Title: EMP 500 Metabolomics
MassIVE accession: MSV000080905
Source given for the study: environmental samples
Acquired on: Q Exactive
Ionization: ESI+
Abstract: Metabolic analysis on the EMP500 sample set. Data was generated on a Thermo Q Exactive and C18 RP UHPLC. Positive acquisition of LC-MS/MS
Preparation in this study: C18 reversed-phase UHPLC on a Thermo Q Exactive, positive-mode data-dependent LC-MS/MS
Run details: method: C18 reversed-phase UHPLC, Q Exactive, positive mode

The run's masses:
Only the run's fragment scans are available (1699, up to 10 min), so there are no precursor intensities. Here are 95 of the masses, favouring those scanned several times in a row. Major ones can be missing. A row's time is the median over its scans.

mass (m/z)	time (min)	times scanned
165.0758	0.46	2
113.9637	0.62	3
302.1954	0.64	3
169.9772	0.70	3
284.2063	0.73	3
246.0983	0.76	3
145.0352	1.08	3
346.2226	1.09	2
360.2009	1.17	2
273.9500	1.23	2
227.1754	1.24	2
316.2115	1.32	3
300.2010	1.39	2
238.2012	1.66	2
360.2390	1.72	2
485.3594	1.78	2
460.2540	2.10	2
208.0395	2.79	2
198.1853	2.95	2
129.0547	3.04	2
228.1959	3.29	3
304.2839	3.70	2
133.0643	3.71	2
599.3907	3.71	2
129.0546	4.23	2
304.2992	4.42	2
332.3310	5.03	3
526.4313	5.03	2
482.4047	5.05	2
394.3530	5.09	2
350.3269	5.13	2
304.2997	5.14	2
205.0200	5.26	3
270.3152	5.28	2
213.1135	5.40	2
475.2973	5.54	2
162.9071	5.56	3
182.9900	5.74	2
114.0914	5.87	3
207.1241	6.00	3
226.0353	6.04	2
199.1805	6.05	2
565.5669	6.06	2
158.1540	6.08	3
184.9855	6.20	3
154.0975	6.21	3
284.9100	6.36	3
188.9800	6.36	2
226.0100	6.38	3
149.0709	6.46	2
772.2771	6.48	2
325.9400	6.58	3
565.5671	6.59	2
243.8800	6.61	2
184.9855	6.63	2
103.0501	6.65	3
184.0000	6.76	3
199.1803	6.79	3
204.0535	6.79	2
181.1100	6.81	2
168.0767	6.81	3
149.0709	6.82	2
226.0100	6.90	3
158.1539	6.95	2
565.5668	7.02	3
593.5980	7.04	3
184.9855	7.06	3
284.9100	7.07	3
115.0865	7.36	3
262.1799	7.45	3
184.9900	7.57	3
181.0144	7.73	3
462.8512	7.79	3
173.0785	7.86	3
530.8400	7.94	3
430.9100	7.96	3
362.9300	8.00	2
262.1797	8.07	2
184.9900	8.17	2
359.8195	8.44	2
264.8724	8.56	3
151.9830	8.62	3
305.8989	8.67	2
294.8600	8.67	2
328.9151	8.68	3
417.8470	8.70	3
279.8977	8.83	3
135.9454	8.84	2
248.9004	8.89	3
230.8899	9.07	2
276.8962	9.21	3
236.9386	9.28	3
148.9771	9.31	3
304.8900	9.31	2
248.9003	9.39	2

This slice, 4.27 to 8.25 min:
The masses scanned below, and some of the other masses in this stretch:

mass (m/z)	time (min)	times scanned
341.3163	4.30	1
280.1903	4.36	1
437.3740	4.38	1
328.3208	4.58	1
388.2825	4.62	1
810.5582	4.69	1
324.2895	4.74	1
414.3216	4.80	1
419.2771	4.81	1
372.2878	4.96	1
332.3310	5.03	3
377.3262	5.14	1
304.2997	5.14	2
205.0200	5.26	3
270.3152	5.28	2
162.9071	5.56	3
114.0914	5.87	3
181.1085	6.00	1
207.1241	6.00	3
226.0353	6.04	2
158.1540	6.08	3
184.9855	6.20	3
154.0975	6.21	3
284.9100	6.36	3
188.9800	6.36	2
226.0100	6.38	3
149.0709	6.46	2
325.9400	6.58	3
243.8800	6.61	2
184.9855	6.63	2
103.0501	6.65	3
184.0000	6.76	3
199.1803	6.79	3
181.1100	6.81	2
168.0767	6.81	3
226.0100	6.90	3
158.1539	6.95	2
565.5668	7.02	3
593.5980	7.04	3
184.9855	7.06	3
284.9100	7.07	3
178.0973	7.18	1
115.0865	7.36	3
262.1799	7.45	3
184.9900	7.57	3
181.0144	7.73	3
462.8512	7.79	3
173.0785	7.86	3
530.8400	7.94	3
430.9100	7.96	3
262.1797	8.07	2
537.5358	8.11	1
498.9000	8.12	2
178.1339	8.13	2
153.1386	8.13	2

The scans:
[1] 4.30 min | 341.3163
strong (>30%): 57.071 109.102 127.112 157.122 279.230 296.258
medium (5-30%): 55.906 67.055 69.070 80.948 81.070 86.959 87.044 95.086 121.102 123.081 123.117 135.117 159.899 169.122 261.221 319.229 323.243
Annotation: Tentative composition C20H41N2O2+. Estimated probability 0.86.
Assigned peaks: 57.071: C4H9+; 67.055: C5H7+; 69.070: C5H9+; 81.070: C6H9+; 87.044: C4H7O2+; 95.086: C7H11+; 109.102: C8H13+; 121.102: C9H13+; 123.081: C8H11O+; 123.117: C9H15+; 127.112: C8H15O+; 135.117: C10H15+; 157.122: C9H17O2+; 169.122: C10H17O2+; 296.258: C18H34NO2+ (loss of C2H7N)
Candidates for C20H40N2O2 [M+H]+, with the chance of each: CC(C)CCC(CC(=O)NCCCN(C)C)C1CCOC(C)(C)C1 (35%); not listed (65%)

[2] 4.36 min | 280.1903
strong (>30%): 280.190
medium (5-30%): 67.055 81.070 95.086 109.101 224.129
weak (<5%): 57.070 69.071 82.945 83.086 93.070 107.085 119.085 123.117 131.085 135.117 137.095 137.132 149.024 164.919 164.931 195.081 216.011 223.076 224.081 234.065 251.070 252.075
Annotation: Ion formula C16H26NO3+; adduct and structure open. Estimated probability 0.99.
Assigned peaks: 57.070: C4H9+; 67.055: C5H7+; 81.070: C6H9+; 83.086: C6H11+; 95.086: C7H11+; 107.085: C8H11+; 109.101: C8H13+; 119.085: C9H11+; 123.117: C9H15+; 137.095: C9H13O+; 149.024: C8H5O3+; 224.129: C12H18NO3+ (loss of C4H8); 280.190: C16H26NO3+ precursor

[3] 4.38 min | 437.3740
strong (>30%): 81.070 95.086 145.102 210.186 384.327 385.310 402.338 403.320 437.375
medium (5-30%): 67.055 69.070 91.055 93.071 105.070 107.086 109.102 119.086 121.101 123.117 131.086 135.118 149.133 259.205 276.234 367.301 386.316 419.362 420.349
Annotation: C26H49N2O3+ fits the precursor's mass; [M+H]+ of C26H48N2O3. Structure not assigned.
Assigned peaks: 67.055: C5H7+; 69.070: C5H9+; 81.070: C6H9+; 91.055: C7H7+; 93.071: C7H9+; 95.086: C7H11+; 105.070: C8H9+; 107.086: C8H11+; 109.102: C8H13+; 119.086: C9H11+; 121.101: C9H13+; 123.117: C9H15+; 131.086: C10H11+; 135.118: C10H15+; 145.102: C11H13+; 149.133: C11H17+; 384.327: C26H42NO+ (loss of 2 H2O + NH3); 402.338: C26H44NO2+ (loss of H2O + NH3); 419.362: C26H47N2O2+ (loss of H2O); 420.349: C26H46NO3+ (loss of NH3); 437.375: C26H49N2O3+ precursor

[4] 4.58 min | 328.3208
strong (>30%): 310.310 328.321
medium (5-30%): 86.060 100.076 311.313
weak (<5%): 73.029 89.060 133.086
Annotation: C20H42NO2+; most likely C20H41NO2 as [M+H]+. No structure assigned. Estimated probability 0.86.
Assigned peaks: 86.060: C4H8NO+; 100.076: C5H10NO+; 310.310: C20H40NO+ (loss of H2O); 328.321: C20H42NO2+ precursor

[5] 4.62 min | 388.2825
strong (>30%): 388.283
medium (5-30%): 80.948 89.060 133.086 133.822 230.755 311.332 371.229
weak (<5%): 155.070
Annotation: Ion formula C22H39NNaO3+; adduct and structure open. Another ion of the same compound would help confirm this. Estimated probability 0.97.
Assigned peaks: 155.070: C8H11O3+; 388.283: C22H39NNaO3+ precursor

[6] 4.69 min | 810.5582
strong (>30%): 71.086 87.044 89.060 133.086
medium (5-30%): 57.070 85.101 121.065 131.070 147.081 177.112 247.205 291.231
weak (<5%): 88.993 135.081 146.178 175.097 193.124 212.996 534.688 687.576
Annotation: C41H80NO14+; most likely C41H76O14 as [M+NH4]+. No structure assigned. Estimated probability 0.94. Likely class: Phenol ethers.
Assigned peaks: 57.070: C4H9+; 71.086: C5H11+; 85.101: C6H13+; 87.044: C4H7O2+; 89.060: C4H9O2+; 121.065: C8H9O+; 131.070: C6H11O3+; 133.086: C6H13O3+; 147.081: C10H11O+; 177.112: C8H17O4+; 247.205: C17H27O+; 291.231: C19H31O2+
Candidates for C41H76O14 [M+NH4]+, with the chance of each: CCCCCCCCCc1ccc(OCCOCCOCCOCCOCCOCCOCCOCCOCCOCCOCCOCCOCCO)cc1 (46%); CCCCCCC(C)(C)c1ccc(OCCOCCOCCOCCOCCOCCOCCOCCOCCOCCOCCOCCOCCO)cc1 (7%); CCC(C)CCC(CC)c1ccc(OCCOCCOCCOCCOCCOCCOCCOCCOCCOCCOCCOCCOCCO)cc1 (5%); CCCCCC(C)(CC)c1ccc(OCCOCCOCCOCCOCCOCCOCCOCCOCCOCCOCCOCCOCCO)cc1 (4%); not listed (38%)

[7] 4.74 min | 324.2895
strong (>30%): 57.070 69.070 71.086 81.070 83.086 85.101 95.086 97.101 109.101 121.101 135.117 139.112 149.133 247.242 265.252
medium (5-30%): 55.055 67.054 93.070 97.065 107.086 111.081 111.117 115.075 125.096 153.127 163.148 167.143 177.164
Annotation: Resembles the [M+H]+ spectrum of FA 18:1 amide (m/z 282.2791); the precursor differs by +C2H2O. Formula C20H37NO2, [M+H]+. Most simply an acetyl group added, position undetermined. Treat the relationship as a lead only.
Assigned peaks: 55.055: C4H7+; 57.070: C4H9+; 67.054: C5H7+; 69.070: C5H9+; 71.086: C5H11+; 81.070: C6H9+; 83.086: C6H11+; 85.101: C6H13+; 93.070: C7H9+; 95.086: C7H11+; 97.065: C6H9O+; 97.101: C7H13+; 107.086: C8H11+; 109.101: C8H13+; 111.081: C7H11O+; 111.117: C8H15+; 121.101: C9H13+; 125.096: C8H13O+; 135.117: C10H15+; 139.112: C9H15O+; 149.133: C11H17+; 153.127: C10H17O+; 163.148: C12H19+; 167.143: C11H19O+; 177.164: C13H21+; 247.242: C18H31+ (loss of C2H7NO2); 265.252: C18H33O+ (loss of C2H5NO)

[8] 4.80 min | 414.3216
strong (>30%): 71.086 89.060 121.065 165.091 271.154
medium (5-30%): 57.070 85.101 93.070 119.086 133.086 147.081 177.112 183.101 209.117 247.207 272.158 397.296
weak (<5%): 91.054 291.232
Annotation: Tentatively nonoxynol 4, CCCCCCCCCc1ccc(OCCOCCOCCOCCO)cc1 or a related isomer (C23H40O5, [M+NH4]+). Estimated probability 0.51.
Assigned peaks: 57.070: C4H9+; 71.086: C5H11+; 85.101: C6H13+; 93.070: C7H9+; 119.086: C9H11+; 121.065: C8H9O+; 147.081: C10H11O+; 165.091: C10H13O2+; 183.101: C10H15O3+; 209.117: C12H17O3+; 271.154: C14H23O5+; 397.296: C23H41O5+ (loss of NH3)

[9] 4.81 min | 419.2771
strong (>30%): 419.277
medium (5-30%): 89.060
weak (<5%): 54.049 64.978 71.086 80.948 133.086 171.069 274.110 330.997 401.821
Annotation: Appears at about the same time as scan 8, and together they fit one molecule, C23H40O5, as [M+NH4]+ there and [M+Na]+ here. So this ion is probably C23H40NaO5+.
Assigned peaks: 71.086: C5H11+; 419.277: C23H40NaO5+ precursor

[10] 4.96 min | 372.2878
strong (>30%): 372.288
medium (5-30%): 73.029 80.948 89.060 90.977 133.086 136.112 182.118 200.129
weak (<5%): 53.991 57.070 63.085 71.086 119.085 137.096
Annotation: Ion formula C22H39NNaO2+; adduct and structure open. Another ion of the same compound would help confirm this. Estimated probability 0.97.
Assigned peaks: 57.070: C4H9+; 71.086: C5H11+; 73.029: C3H5O2+; 119.085: C9H11+; 136.112: C9H14N+; 137.096: C9H13O+; 182.118: C10H16NO2+; 372.288: C22H39NNaO2+ precursor

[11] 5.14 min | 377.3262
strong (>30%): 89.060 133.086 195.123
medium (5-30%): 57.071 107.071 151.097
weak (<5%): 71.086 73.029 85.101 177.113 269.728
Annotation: C21H45O5+; most likely C21H44O5 as [M+H]+. No structure assigned. Estimated probability 0.97.
Assigned peaks: 57.071: C4H9+; 107.071: C4H11O3+; 151.097: C6H15O4+; 195.123: C8H19O5+
Candidates for C21H44O5 [M+H]+, with the chance of each: 2-[2-[2-(2-tridecoxyethoxy)ethoxy]ethoxy]ethanol, CCCCCCCCCCCCCOCCOCCOCCOCCO (46%); 2-[2-[2-[2-(11-methyldodecoxy)ethoxy]ethoxy]ethoxy]ethanol, CC(C)CCCCCCCCCCOCCOCCOCCOCCO (3%); not listed (51%)

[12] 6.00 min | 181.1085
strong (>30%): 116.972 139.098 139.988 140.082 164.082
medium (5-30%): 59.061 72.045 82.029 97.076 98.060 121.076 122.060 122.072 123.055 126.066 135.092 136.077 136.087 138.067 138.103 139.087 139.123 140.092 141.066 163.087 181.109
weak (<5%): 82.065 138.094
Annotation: Ion formula C8H13N4O+; adduct and structure open. Estimated probability 0.95.
Assigned peaks: 59.061: C2H7N2+; 72.045: C3H6NO+; 82.029: C4H4NO+ (loss of C4H9N3); 82.065: C5H8N+ (loss of C3H5N3O); 97.076: C5H9N2+ (loss of C3H4N2O); 98.060: C5H8NO+ (loss of C3H5N3); 121.076: C7H9N2+ (loss of CH4N2O); 122.060: C7H8NO+ (loss of CH5N3); 122.072: C6H8N3+ (loss of C2H5NO); 123.055: C6H7N2O+ (loss of C2H6N2); 126.066: C5H8N3O+ (loss of C3H5N); 136.087: C7H10N3+ (loss of CH3NO); 138.067: C6H8N3O+ (loss of C2H5N); 138.103: C7H12N3+ (loss of HNCO); 139.087: C7H11N2O+ (loss of CH2N2); 139.098: C6H11N4+ (loss of C2H2O); 140.082: C6H10N3O+ (loss of C2H3N); 164.082: C8H10N3O+ (loss of NH3); 181.109: C8H13N4O+ precursor

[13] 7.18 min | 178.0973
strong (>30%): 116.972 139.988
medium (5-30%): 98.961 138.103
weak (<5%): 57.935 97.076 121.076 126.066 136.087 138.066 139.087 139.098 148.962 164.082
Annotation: Tentative composition C9H12N3O+. A better scan would help confirm this. Much of the strong signal is not assigned to this ion.

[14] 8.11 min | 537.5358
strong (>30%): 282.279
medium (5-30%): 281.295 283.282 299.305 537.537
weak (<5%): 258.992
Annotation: Tentatively N-[2-(hexadecanoylamino)ethyl]hexadecanamide, CCCCCCCCCCCCCCCC(=O)NCCNC(=O)CCCCCCCCCCCCCCC or a related isomer (C34H68N2O2, [M+H]+). Estimated probability 0.68. Likely class: Fatty Acyls.
Assigned peaks: 281.295: C18H37N2+; 282.279: C18H36NO+; 299.305: C18H39N2O+; 537.537: C34H69N2O2+ precursor

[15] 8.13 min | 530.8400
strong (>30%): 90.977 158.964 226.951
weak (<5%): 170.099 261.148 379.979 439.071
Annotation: Likely salt cluster ion: C5H9O12Cl2Na7K+. Estimated probability 0.85.

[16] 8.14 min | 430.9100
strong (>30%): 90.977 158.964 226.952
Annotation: Likely salt cluster ion. Estimated probability 0.80.

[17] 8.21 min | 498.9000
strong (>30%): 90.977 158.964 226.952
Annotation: Likely salt cluster ion. Estimated probability 0.96.

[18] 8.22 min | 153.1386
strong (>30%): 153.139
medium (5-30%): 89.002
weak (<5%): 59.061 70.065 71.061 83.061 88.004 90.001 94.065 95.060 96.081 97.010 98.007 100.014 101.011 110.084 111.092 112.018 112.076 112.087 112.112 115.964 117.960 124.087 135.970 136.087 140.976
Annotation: Tentative composition C9H17N2+.

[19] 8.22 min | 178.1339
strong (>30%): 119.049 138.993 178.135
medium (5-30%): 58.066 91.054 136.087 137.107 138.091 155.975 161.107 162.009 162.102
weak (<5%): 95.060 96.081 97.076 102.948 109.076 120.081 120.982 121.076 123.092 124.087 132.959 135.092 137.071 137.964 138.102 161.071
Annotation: Tentative composition C10H16N3+. Another ion of the same compound would help confirm this.

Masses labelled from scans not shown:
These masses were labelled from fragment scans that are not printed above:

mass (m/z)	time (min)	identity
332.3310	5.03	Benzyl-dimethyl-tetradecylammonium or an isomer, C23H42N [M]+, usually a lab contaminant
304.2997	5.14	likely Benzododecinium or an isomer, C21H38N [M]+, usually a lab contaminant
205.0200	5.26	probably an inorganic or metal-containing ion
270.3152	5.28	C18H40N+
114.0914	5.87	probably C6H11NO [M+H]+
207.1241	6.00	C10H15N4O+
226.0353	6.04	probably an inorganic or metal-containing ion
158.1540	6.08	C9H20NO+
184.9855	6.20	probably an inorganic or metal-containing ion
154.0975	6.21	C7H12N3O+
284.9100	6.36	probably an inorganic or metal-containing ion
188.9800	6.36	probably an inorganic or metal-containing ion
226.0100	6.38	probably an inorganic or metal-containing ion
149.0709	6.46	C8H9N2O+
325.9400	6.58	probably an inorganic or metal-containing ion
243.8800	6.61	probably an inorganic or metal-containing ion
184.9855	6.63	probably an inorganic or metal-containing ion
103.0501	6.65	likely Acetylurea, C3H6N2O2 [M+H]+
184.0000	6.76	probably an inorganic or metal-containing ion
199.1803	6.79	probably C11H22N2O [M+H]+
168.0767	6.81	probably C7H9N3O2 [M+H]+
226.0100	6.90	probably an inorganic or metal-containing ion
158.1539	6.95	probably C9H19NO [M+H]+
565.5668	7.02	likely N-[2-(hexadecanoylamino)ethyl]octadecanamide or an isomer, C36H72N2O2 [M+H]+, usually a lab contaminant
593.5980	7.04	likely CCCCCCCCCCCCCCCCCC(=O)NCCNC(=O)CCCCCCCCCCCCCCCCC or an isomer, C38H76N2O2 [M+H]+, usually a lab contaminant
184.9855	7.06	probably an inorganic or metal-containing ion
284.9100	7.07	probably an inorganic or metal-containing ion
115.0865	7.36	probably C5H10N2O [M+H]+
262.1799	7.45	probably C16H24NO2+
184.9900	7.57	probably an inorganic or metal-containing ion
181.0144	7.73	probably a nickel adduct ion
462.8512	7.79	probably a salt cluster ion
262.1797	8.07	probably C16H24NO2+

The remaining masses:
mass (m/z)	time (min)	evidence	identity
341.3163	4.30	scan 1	tentatively C20H41N2O2+
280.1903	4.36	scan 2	C16H26NO3+
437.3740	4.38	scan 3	probably C26H48N2O3 [M+H]+
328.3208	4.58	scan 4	probably C20H41NO2 [M+H]+
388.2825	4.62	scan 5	probably C22H39NNaO3+
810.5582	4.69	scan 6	probably C41H76O14 [M+NH4]+, in a PEG-type series, so probably a contaminant
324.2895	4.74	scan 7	probably C20H37NO2 [M+H]+
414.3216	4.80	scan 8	tentatively nonoxynol 4 or an isomer, C23H40O5 [M+NH4]+, usually a lab contaminant
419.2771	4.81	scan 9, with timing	probably [M+Na]+ of the molecule that gives 414.3216 (tentatively nonoxynol 4 or an isomer), usually a lab contaminant
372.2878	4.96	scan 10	probably C22H39NNaO2+
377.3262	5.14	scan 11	probably C21H44O5 [M+H]+
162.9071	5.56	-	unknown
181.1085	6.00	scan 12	C8H13N4O+
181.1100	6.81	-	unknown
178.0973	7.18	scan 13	tentatively C9H12N3O+ (the spectrum may be mixed)
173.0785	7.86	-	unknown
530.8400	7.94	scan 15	probably a salt cluster ion
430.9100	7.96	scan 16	probably a salt cluster ion
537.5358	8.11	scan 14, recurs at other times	tentatively N-[2-(hexadecanoylamino)ethyl]hexadecanamide or an isomer, C34H68N2O2 [M+H]+, usually a lab contaminant (perhaps background, or a peak's tail)
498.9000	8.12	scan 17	probably a salt cluster ion
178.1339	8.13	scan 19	tentatively C10H16N3+
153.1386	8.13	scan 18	tentatively C9H17N2+

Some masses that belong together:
- At 4.80 min, 2 masses probably come from one molecule, tentatively nonoxynol 4 or an isomer (C23H40O5), usually a lab contaminant: 414.3216 [M+NH4]+ and 419.2771 [M+Na]+.